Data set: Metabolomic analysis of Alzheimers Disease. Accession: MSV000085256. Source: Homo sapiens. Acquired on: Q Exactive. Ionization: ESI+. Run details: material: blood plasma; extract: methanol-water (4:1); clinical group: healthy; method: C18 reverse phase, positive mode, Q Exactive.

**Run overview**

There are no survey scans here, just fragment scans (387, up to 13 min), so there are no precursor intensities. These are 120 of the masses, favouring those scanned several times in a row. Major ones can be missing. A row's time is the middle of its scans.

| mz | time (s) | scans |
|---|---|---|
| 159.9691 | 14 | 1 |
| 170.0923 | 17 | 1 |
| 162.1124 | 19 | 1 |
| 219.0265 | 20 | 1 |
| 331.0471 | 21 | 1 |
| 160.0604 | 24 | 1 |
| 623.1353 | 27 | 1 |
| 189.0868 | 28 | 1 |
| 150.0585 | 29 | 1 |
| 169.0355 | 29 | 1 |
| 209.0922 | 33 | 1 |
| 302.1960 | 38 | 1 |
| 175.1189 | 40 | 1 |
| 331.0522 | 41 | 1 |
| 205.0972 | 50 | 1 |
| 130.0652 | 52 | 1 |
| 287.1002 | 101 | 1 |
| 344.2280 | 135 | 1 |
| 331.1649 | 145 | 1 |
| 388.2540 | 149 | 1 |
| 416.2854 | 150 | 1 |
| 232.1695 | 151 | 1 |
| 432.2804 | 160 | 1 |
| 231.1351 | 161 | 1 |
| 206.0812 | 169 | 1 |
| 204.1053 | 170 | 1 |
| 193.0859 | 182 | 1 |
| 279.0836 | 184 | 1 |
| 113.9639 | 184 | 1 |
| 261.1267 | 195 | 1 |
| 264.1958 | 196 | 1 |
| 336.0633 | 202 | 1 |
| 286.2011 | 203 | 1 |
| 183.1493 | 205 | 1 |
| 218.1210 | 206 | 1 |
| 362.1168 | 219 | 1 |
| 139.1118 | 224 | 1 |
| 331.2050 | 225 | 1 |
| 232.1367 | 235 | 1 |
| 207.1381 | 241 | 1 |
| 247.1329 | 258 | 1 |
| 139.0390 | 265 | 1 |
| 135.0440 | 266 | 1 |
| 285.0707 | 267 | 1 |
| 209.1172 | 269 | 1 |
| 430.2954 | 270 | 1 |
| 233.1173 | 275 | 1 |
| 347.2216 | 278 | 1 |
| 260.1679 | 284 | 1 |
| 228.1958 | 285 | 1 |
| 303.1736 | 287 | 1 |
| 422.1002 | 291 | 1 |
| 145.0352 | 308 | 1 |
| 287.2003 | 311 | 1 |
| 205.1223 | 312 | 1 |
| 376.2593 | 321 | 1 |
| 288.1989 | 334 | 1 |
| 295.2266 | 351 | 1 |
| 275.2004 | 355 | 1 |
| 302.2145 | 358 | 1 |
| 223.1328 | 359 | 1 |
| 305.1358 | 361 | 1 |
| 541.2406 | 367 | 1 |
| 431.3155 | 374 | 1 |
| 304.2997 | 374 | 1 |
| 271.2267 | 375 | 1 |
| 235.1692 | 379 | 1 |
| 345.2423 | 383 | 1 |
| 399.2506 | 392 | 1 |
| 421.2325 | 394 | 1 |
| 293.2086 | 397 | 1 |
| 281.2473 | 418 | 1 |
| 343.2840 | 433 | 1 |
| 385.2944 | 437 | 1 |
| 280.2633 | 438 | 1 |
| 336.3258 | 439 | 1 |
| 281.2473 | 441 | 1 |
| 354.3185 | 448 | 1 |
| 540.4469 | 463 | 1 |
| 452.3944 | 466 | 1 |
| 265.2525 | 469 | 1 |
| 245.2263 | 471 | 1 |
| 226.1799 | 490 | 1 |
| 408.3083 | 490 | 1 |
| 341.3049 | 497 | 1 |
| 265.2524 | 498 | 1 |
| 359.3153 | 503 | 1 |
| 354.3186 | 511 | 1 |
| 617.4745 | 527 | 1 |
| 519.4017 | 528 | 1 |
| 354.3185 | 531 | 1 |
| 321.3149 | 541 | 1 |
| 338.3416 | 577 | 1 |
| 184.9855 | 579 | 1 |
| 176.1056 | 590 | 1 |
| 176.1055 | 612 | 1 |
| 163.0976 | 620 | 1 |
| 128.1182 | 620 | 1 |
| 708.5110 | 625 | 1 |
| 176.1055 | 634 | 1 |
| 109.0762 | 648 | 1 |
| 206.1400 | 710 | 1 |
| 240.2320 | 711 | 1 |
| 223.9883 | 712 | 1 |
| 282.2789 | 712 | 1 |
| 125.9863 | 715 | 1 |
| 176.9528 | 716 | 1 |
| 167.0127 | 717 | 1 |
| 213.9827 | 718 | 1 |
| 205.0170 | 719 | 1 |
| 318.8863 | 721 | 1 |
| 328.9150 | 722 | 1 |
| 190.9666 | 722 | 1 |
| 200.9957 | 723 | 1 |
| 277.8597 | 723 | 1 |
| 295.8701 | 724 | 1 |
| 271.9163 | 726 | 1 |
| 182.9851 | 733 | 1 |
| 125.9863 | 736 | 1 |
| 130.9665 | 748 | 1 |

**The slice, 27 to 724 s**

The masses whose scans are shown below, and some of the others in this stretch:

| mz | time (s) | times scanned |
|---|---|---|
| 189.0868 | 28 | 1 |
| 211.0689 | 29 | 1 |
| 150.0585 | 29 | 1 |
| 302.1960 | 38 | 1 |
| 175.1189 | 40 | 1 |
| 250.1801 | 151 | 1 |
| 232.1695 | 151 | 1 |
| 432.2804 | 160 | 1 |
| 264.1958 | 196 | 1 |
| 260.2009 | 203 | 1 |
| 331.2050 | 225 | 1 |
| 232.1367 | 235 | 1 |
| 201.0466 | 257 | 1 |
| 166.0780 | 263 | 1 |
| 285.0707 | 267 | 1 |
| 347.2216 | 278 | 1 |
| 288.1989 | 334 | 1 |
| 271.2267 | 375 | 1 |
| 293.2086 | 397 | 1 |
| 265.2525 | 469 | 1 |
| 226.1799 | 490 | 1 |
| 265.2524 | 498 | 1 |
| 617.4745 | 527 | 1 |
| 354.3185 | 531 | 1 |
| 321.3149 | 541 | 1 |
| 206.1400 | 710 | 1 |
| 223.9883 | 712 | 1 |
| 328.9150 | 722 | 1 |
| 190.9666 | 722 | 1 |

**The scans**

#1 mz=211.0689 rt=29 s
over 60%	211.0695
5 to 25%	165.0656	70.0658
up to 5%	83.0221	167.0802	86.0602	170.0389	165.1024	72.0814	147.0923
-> Ion formula C7H12N2NaO4+; adduct and structure open. Another ion of the same compound would help confirm this.

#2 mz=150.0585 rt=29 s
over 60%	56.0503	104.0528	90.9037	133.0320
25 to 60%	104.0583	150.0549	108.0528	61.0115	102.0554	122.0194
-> Likely Methionine, CSCCC(N)C(=O)O (C5H11NO2S, [M+H]+).

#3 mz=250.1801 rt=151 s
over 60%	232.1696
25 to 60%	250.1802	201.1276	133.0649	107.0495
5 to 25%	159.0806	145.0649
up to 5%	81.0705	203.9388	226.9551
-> Putatively N,O-Didesvenlafaxine (C15H23NO2, [M+H]+): c1cc(O)ccc1C(CNC)C1(O)CCCCC1 Regioisomers cannot be ruled out by MS2.
Peaks: 81.0705 C6H9+; 107.0495 C7H7O+; 133.0649 C9H9O+; 201.1276 C14H17O+; 232.1696 C15H22NO+ (H2O lost); 250.1802 C15H24NO2+ precursor

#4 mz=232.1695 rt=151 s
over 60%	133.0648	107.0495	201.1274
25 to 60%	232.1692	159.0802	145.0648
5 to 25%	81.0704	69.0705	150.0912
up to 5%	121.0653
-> Appears at about the same time as scan 3, and the two masses fit one molecule, C15H23NO2, as [M+H]+ there and [M+H-H2O]+ here. That would make the ion C15H22NO+.
Peaks: 69.0705 C5H9+; 81.0704 C6H9+; 107.0495 C7H7O+; 121.0653 C8H9O+; 133.0648 C9H9O+ (C6H13N lost); 145.0648 C10H9O+ (C5H13N lost); 150.0912 C9H12NO+ (C6H10 lost); 159.0802 C11H11O+ (C4H11N lost); 201.1274 C14H17O+ (CH5N lost); 232.1692 C15H22NO+ precursor

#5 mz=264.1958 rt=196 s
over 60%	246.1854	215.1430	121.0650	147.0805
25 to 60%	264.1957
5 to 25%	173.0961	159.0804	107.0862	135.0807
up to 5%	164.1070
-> Neutral formula C16H25NO2 ([M+H]+); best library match N-Desmethylvenlafaxine, SMILES CNCC(c1ccc(OC)cc1)C1(O)CCCCC1. Regioisomers cannot be ruled out by MS2.
Peaks: 107.0862 C8H11+; 121.0650 C8H9O+; 135.0807 C9H11O+; 147.0805 C10H11O+; 164.1070 C10H14NO+; 215.1430 C15H19O+; 246.1854 C16H24NO+ (H2O lost); 264.1957 C16H26NO2+ precursor

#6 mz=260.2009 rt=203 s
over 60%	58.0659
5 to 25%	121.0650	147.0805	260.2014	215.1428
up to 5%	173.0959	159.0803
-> Likely Venlafaxine, COc1ccc(C(CN(C)C)C2(O)CCCCC2)cc1 (C17H27NO2, [M+H-H2O]+). Likely class: Phenol ethers.
Structure candidates for C17H27NO2 [M+H-H2O]+, most likely first: Venlafaxine, COc1ccc(C(CN(C)C)C2(O)CCCCC2)cc1 (78%); COc1cccc(C2(O)CCC(C)CC2CN(C)C)c1 (7%); not listed (15%)
Peaks: 58.0659 C3H8N+ dimethyliminium; 121.0650 C8H9O+; 147.0805 C10H11O+; 215.1428 C15H19O+ (C2H7N lost); 260.2014 C17H26NO+ precursor

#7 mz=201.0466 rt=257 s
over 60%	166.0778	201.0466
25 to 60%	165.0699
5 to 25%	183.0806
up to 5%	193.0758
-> Tentatively 4-Chlorobenzhydrol, OC(c1ccccc1)c1ccc(Cl)cc1 (C13H11ClO, [M+H-H2O]+).
Structure candidates for C13H11ClO [M+H-H2O]+, most likely first: 4-Chlorobenzhydrol, OC(c1ccccc1)c1ccc(Cl)cc1 (56%); not listed (44%)
Peaks: 165.0699 C13H9+ (HCl lost); 166.0778 C13H10+•; 201.0466 C13H10Cl+ precursor

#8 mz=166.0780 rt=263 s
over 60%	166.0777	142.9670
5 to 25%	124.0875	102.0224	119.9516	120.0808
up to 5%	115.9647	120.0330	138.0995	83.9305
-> No annotation.

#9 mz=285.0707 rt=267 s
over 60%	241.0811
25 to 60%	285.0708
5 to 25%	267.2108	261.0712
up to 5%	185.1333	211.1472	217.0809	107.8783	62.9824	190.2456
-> Neutral losses: CO2 to 241.0811. Formula candidates: C14H18ClO2S+, score 0.24; C13H18O3PS+, score 0.11.

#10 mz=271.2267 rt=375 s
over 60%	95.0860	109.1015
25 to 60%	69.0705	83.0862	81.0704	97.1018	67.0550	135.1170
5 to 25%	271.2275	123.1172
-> Ion formula C16H31O3+; adduct and structure open. Likely class: Fatty Acyls.
Peaks: 67.0550 C5H7+; 69.0705 C5H9+; 81.0704 C6H9+; 83.0862 C6H11+; 95.0860 C7H11+; 97.1018 C7H13+; 109.1015 C8H13+; 123.1172 C9H15+; 135.1170 C10H15+; 271.2275 C16H31O3+ precursor

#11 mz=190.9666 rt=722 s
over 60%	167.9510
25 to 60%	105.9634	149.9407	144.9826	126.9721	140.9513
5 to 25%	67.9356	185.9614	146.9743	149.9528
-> Reads as inorganic or metal-containing ion.

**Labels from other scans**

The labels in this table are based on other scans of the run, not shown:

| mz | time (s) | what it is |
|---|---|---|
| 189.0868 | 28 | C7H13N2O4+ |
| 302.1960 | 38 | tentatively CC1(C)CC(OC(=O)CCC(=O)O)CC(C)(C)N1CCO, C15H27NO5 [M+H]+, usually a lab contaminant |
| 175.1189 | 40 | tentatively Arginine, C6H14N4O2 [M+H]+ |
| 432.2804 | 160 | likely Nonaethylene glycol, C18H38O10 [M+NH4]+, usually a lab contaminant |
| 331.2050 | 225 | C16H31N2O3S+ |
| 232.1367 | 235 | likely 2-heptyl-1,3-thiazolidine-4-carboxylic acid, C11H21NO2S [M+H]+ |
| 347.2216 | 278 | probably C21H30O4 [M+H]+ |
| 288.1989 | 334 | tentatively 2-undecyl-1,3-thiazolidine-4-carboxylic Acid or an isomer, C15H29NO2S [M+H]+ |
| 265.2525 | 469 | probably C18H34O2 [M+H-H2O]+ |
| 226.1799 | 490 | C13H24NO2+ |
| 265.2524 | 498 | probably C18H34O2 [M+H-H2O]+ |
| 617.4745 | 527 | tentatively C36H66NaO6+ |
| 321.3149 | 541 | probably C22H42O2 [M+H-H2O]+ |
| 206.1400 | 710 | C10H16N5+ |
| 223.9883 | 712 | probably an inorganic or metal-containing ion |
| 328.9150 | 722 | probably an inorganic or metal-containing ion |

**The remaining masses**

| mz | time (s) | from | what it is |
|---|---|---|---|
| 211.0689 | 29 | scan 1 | probably C7H12N2NaO4+ |
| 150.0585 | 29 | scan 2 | likely Methionine, C5H11NO2S [M+H]+ |
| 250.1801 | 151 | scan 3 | putatively N,O-Didesvenlafaxine, C15H23NO2 [M+H]+ |
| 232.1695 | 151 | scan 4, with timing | probably [M+H-H2O]+ of the molecule that gives 250.1801 (putatively N,O-Didesvenlafaxine) |
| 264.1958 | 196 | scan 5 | putatively N-Desmethylvenlafaxine, C16H25NO2 [M+H]+ |
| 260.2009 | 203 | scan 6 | likely Venlafaxine, C17H27NO2 [M+H-H2O]+ |
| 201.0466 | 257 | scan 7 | tentatively 4-Chlorobenzhydrol, C13H11ClO [M+H-H2O]+ |
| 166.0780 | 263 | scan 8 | unknown |
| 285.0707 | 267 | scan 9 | unknown |
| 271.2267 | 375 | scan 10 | C16H31O3+ |
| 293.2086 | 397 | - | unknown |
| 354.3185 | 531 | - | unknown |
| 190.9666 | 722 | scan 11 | probably an inorganic or metal-containing ion |

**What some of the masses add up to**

- At 151 s, 2 masses probably come from one molecule, putatively N,O-Didesvenlafaxine (C15H23NO2): 250.1801 [M+H]+ and 232.1695 [M+H-H2O]+.